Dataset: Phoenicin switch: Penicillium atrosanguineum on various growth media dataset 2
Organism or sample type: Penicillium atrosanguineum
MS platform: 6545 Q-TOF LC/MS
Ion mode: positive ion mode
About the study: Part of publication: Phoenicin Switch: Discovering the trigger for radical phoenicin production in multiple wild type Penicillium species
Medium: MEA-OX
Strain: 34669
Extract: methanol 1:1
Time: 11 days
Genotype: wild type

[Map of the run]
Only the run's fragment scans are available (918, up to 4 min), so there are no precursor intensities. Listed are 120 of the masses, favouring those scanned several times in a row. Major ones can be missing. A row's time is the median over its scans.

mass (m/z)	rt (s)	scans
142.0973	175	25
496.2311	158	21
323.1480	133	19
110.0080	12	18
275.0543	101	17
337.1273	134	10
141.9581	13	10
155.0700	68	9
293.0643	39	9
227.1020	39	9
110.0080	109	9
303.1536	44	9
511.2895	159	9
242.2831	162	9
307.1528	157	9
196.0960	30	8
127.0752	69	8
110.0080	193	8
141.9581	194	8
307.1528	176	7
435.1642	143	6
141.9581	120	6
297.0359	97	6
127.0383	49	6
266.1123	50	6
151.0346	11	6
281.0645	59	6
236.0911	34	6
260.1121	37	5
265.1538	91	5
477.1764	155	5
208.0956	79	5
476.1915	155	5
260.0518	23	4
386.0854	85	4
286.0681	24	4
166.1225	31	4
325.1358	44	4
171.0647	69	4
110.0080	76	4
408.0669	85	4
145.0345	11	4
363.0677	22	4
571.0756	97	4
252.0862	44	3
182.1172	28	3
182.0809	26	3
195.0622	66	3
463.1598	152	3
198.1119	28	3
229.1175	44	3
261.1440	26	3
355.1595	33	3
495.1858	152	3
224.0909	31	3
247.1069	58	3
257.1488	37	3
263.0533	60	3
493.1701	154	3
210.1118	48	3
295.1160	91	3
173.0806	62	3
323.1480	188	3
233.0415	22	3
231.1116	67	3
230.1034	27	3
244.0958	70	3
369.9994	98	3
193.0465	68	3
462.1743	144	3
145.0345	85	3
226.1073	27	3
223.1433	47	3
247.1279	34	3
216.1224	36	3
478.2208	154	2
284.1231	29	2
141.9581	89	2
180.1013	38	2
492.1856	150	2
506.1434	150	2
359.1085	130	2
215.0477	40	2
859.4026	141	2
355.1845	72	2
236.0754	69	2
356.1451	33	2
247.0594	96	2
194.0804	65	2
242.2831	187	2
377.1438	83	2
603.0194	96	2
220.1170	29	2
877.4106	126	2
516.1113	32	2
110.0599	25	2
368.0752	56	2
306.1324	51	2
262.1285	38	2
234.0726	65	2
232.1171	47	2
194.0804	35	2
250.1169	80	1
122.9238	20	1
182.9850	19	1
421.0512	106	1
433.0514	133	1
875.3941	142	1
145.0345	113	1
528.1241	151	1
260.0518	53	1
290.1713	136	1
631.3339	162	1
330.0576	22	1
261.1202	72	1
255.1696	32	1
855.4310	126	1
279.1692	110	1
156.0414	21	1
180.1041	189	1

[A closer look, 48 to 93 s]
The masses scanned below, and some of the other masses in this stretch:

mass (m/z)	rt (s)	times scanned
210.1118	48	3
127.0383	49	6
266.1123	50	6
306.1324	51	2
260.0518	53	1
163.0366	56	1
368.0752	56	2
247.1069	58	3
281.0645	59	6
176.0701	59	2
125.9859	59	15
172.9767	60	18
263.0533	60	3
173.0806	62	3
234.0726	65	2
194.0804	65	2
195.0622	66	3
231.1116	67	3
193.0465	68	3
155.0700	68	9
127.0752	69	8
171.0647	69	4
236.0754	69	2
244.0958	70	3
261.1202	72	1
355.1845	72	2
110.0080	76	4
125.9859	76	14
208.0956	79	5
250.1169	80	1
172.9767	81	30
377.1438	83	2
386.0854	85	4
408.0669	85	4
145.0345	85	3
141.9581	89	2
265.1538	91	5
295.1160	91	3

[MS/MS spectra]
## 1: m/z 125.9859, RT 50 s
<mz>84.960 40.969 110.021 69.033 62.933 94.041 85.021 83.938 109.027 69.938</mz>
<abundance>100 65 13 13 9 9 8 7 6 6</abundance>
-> Likely inorganic or metal-containing ion.

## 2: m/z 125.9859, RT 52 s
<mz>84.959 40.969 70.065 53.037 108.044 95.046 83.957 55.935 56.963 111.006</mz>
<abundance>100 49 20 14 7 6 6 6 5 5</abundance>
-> Likely inorganic or metal-containing ion.

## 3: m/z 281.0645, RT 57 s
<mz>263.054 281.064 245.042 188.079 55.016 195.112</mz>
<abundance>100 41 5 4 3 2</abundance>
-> Likely formula C13H12O7 ([M+H]+, ion C13H13O7+).
Peak assignments: 245.042 = C13H9O5+; 263.054 = C13H11O6+; 281.064 = C13H13O7+ precursor

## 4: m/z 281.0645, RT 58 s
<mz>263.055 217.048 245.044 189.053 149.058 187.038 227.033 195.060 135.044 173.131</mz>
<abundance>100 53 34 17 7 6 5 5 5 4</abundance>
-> Likely formula C13H12O7 ([M+H]+, ion C13H13O7+).
Peak assignments: 135.044 = C8H7O2+; 149.058 = C9H9O2+; 187.038 = C11H7O3+; 189.053 = C11H9O3+; 217.048 = C12H9O4+; 227.033 = C13H7O4+; 245.044 = C13H9O5+; 263.055 = C13H11O6+

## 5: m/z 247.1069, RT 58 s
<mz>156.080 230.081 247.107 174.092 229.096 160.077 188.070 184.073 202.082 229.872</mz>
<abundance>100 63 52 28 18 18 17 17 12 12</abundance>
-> Likely formula C13H14N2O3 ([M+H]+, ion C13H15N2O3+).
Candidates for C13H14N2O3 [M+H]+, with the chance of each: O=C(O)C1Cc2c([nH]c3ccccc23)C(CO)N1 0.43; 2-amino-5-(1H-indol-3-yl)-4-oxopentanoic acid, NC(CC(=O)Cc1c[nH]c2ccccc12)C(=O)O 0.04; something else 0.53
Peak assignments: 156.080 = C11H10N+; 160.077 = C10H10NO+; 174.092 = C11H12NO+; 188.070 = C11H10NO2+; 229.096 = C13H13N2O2+; 230.081 = C13H12NO3+; 247.107 = C13H15N2O3+ precursor

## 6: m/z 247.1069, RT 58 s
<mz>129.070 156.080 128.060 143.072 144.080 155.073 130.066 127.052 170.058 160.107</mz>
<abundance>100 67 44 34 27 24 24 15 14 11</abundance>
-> Likely formula C13H14N2O3 ([M+H]+, ion C13H15N2O3+).
Candidates for C13H14N2O3 [M+H]+, with the chance of each: O=C(O)C1Cc2c([nH]c3ccccc23)C(CO)N1 0.44; 3-(3-acetylindol-3-yl)-2-aminopropanoic acid, CC(=O)C1(CC(N)C(=O)O)C=Nc2ccccc21 0.10; 3-[amino(1H-indol-3-yl)methyl]oxetane-3-carboxylic acid, NC(c1c[nH]c2ccccc12)C1(C(=O)O)COC1 0.03; 2-amino-2-[3-(1H-indol-3-yl)oxetan-3-yl]acetic acid, NC(C(=O)O)C1(c2c[nH]c3ccccc23)COC1 0.03; 3-amino-5-(hydroxymethyl)-4-(1H-indol-3-yl)oxolan-2-one, NC1C(=O)OC(CO)C1c1c[nH]c2ccccc12 0.03; something else 0.37
Peak assignments: 127.052 = C10H7+; 129.070 = C10H9+; 130.066 = C9H8N+; 144.080 = C10H10N+; 156.080 = C11H10N+; 170.058 = C11H8NO+

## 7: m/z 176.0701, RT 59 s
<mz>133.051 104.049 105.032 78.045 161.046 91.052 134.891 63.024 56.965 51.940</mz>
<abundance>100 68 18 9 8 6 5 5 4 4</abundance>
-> Likely formula C10H9NO2 ([M+H]+, ion C10H10NO2+). This scan alone may not settle the call.
Peak assignments: 63.024 = C5H3+; 104.049 = C7H6N+; 105.032 = C7H5O+

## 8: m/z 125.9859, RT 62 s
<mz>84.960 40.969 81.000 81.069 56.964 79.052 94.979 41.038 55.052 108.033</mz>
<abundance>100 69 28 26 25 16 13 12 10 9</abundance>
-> Likely inorganic or metal-containing ion.

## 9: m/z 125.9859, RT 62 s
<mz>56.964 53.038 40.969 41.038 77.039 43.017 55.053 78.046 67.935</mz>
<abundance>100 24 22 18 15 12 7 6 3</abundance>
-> Likely inorganic or metal-containing ion. This scan alone may not settle the call.

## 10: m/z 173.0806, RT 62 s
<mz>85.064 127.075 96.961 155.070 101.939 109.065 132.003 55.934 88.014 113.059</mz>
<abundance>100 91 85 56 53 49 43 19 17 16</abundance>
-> Likely formula C8H12O4 ([M+H]+, ion C8H13O4+).
Peak assignments: 85.064 = C5H9O+; 109.065 = C7H9O+; 113.059 = C6H9O2+; 127.075 = C7H11O2+; 155.070 = C8H11O3+

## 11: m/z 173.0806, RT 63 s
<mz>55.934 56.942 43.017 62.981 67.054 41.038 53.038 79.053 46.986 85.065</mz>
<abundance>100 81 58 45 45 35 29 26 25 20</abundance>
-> Likely formula C8H12O4 ([M+H]+, ion C8H13O4+). Much of the strong signal is not assigned to this ion.

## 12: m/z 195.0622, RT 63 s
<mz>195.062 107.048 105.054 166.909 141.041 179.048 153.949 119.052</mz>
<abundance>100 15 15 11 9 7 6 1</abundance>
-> Elutes with scan 10, and together they fit one molecule, C8H12O4, as [M+H]+ there and [M+Na]+ here. The ion is then C8H12NaO4+.

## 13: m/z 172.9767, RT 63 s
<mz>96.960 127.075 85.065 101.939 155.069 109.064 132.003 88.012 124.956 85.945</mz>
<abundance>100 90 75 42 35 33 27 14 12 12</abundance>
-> Likely iron adduct ion: FeC4H7NO3+.

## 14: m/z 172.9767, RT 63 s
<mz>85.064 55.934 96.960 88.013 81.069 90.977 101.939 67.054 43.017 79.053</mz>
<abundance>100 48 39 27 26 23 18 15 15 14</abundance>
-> Likely iron adduct ion: FeC4H7NO3+.

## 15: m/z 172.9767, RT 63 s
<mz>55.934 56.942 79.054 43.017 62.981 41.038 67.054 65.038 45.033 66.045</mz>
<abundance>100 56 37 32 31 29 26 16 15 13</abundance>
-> Likely iron adduct ion: FeC4H7NO3+.

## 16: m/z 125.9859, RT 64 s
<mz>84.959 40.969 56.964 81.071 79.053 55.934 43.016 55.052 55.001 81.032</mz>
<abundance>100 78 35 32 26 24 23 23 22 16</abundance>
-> Likely inorganic or metal-containing ion.

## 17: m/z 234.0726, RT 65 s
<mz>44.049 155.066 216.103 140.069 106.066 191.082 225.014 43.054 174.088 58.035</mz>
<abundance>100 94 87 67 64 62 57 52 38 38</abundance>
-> Small ions: 44.049 C2H6N+, 43.054 C3H7+.

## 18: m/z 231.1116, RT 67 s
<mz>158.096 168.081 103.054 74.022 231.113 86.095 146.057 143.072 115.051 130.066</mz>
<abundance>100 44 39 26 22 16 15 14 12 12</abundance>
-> Level 3: C13H14N2O2 | [M+H]+ | Tetrahydroharman-3-carboxylic acid or isomer | CC1NC(C(=O)O)Cc2c1[nH]c1ccccc21. (Alkaloids and derivatives > Harmala alkaloids).
Peak assignments: 74.022 = C2H4NO2+; 115.051 = C4H7N2O2+; 130.066 = C9H8N+; 158.096 = C11H12N+; 168.081 = C12H10N+; 231.113 = C13H15N2O2+ precursor

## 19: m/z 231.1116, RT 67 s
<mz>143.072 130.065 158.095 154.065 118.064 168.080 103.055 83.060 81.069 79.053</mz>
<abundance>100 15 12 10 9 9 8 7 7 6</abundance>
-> Formula C13H14N2O2, ion [M+H]+. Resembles Tetrahydroharman-3-carboxylic acid (CC1NC(C(=O)O)Cc2c1[nH]c1ccccc21) but not peak for peak; possibly an isomer. Compound class: Alkaloids and derivatives / Harmala alkaloids.
Peak assignments: 103.055 = C8H7+; 118.064 = C8H8N+; 130.065 = C9H8N+; 154.065 = C11H8N+; 158.095 = C11H12N+; 168.080 = C12H10N+

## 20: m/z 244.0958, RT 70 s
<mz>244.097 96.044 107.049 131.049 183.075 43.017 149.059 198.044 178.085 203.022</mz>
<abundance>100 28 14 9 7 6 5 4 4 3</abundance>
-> Tentative composition C14H14NO3+.
Peak assignments: 43.017 = C2H3O+; 96.044 = C5H6NO+; 107.049 = C7H7O+; 131.049 = C9H7O+; 149.059 = C9H9O2+; 178.085 = C10H12NO2+; 244.097 = C14H14NO3+ precursor

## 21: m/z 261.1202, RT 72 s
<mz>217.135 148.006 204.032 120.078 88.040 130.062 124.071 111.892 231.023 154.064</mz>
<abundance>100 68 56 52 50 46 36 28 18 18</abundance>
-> Tentative composition C14H17N2O3+. This scan alone may not settle the call.
Candidates for C14H16N2O3 [M+H]+, with the chance of each: cyclo(Phe-4-Hyp), O=C1C(Cc2ccccc2)N=C(O)C2CC(O)CN12 0.25; cyclo(-L-Phe-D-6-Hyp), O=C1C(Cc2ccccc2)N=C(O)C2(O)CCCN12 0.16; O=C1NC(Cc2ccccc2)C(=O)N2CCC(O)C12 0.06; 3S-hydroxylcyclo(S-Pro-S-Phe), O=C1NC(Cc2ccccc2)C(=O)N2C(O)CCC12 0.05; something else 0.48
Peak assignments: 88.040 = C3H6NO2+; 154.064 = C11H8N+; 217.135 = C13H17N2O+

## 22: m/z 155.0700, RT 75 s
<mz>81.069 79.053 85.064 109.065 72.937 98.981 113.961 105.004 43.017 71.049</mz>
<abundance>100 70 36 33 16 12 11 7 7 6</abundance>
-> Ion formula C8H11O3+; adduct and structure open.
Peak assignments: 43.017 = C2H3O+; 71.049 = C4H7O+; 79.053 = C6H7+; 81.069 = C6H9+; 85.064 = C5H9O+; 109.065 = C7H9O+

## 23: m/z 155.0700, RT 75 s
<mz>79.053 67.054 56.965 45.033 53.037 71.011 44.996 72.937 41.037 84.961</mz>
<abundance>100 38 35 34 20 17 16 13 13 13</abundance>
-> Likely formula C8H10O3 ([M+H]+, ion C8H11O3+).
Peak assignments: 41.037 = C3H5+; 44.996 = CHO2+; 45.033 = C2H5O+; 53.037 = C4H5+; 67.054 = C5H7+; 71.011 = C3H3O2+; 79.053 = C6H7+

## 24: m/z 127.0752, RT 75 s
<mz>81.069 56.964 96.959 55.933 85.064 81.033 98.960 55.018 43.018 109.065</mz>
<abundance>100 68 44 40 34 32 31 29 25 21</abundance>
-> Ion formula C7H11O2+; adduct and structure open.
Peak assignments: 43.018 = C2H3O+; 55.018 = C3H3O+; 81.033 = C5H5O+; 81.069 = C6H9+; 85.064 = C5H9O+; 109.065 = C7H9O+

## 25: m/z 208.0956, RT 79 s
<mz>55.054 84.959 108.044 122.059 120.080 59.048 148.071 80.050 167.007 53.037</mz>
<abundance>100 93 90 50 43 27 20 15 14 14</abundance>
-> Ion formula C11H14NO3+; adduct and structure open.
Candidates for C11H15NO4 [M+H-H2O]+, with the chance of each: 5-[2-formyl-5-(hydroxymethyl)pyrrol-1-yl]pentanoic acid, O=Cc1ccc(CO)n1CCCCC(=O)O (in silico) 0.10; something else 0.90
Peak assignments: 53.037 = C4H5+; 55.054 = C4H7+; 59.048 = C3H7O+; 80.050 = C5H6N+; 108.044 = C6H6NO+; 120.080 = C8H10N+; 122.059 = C7H8NO+

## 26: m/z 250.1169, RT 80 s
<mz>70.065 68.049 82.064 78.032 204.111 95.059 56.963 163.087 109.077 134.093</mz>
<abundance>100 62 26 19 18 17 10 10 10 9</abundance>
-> Likely formula C12H15N3O3 ([M+H]+, ion C12H16N3O3+). This scan alone may not settle the call.
Peak assignments: 68.049 = C4H6N+; 70.065 = C4H8N+; 78.032 = C5H4N+; 82.064 = C5H8N+; 95.059 = C5H7N2+; 109.077 = C6H9N2+; 163.087 = C9H11N2O+; 204.111 = C11H14N3O+

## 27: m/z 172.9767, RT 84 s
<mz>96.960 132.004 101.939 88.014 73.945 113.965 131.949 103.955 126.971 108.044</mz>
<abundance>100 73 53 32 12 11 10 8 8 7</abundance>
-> Likely inorganic or metal-containing ion.

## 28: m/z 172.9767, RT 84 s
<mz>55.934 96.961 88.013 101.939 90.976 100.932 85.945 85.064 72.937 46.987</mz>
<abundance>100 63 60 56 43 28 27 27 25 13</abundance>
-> Likely inorganic or metal-containing ion.

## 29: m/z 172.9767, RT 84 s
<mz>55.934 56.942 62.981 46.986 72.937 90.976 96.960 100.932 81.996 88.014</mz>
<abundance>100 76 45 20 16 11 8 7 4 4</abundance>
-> Likely inorganic or metal-containing ion.

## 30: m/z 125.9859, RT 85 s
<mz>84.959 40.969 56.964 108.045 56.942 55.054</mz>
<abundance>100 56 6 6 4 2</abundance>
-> Likely inorganic or metal-containing ion.

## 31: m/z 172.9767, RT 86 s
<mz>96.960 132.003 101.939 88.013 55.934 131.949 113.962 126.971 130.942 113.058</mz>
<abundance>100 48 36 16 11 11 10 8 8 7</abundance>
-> Likely inorganic or metal-containing ion.

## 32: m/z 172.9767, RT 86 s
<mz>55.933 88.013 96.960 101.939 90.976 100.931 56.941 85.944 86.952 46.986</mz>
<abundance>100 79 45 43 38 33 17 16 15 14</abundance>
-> Likely inorganic or metal-containing ion.

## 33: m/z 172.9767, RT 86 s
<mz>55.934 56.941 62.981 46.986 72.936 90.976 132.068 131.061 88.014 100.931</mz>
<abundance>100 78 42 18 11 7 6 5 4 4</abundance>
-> Likely inorganic or metal-containing ion.

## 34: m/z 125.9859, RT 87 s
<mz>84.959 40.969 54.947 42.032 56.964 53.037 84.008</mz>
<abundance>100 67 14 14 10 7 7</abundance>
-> Likely inorganic or metal-containing ion.

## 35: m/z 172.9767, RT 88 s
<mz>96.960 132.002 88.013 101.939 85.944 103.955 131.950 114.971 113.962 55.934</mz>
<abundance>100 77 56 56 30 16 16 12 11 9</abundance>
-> Likely inorganic or metal-containing ion.

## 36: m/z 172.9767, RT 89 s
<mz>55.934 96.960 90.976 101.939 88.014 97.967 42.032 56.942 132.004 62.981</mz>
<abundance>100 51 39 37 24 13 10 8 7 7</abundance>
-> Likely inorganic or metal-containing ion.

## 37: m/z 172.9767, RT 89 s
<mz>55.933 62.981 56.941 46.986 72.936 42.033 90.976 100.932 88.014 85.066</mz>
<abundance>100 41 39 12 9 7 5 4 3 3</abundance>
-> Likely inorganic or metal-containing ion.

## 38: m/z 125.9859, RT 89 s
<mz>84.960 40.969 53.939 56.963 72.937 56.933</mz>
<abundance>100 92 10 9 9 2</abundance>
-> Likely inorganic or metal-containing ion.

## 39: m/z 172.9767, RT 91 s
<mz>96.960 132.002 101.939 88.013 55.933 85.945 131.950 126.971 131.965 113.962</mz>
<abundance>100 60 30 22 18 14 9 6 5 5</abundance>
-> Likely inorganic or metal-containing ion.

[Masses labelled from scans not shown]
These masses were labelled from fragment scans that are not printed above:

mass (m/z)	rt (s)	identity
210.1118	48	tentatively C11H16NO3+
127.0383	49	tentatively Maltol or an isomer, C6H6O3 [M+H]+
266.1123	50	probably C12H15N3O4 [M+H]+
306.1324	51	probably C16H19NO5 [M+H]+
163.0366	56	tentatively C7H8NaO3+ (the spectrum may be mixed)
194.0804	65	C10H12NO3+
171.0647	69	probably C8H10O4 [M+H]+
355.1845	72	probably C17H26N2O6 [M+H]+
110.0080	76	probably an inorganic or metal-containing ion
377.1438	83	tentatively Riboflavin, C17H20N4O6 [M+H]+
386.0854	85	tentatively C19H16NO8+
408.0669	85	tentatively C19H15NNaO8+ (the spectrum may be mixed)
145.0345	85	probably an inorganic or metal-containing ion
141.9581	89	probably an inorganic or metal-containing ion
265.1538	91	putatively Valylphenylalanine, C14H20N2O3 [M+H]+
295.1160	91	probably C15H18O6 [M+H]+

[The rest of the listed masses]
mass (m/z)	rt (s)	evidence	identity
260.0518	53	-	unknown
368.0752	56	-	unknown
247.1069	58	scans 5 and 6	probably C13H14N2O3 [M+H]+
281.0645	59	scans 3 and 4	probably C13H12O7 [M+H]+
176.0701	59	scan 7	probably C10H9NO2 [M+H]+
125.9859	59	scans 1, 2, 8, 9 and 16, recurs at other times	probably an inorganic or metal-containing ion (perhaps background, or a peak's tail)
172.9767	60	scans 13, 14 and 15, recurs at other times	probably an iron adduct ion (perhaps background, or a peak's tail)
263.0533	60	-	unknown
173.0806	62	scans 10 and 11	probably C8H12O4 [M+H]+
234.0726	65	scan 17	unknown
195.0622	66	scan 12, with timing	probably [M+Na]+ of the molecule that gives 173.0806 (C8H12O4)
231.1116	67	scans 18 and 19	tentatively Tetrahydroharman-3-carboxylic acid or an isomer, C13H14N2O2 [M+H]+
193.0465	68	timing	probably [M+Na]+ of the molecule that gives 171.0647 (C8H10O4)
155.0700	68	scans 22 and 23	probably C8H10O3 [M+H]+
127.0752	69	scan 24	C7H11O2+
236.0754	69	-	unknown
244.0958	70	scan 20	tentatively C14H14NO3+
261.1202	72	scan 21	tentatively C14H17N2O3+
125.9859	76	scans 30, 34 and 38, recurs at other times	probably an inorganic or metal-containing ion (perhaps background, or a peak's tail)
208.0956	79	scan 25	C11H14NO3+
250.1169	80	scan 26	probably C12H15N3O3 [M+H]+
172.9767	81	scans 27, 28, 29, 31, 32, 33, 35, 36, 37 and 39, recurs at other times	probably an inorganic or metal-containing ion (perhaps background, or a peak's tail)

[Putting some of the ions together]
- At 62 s, 2 masses probably come from one molecule, C8H12O4: 173.0806 [M+H]+ and 195.0622 [M+Na]+.
- At 69 s, 2 masses probably come from one molecule, C8H10O4: 171.0647 [M+H]+ and 193.0465 [M+Na]+.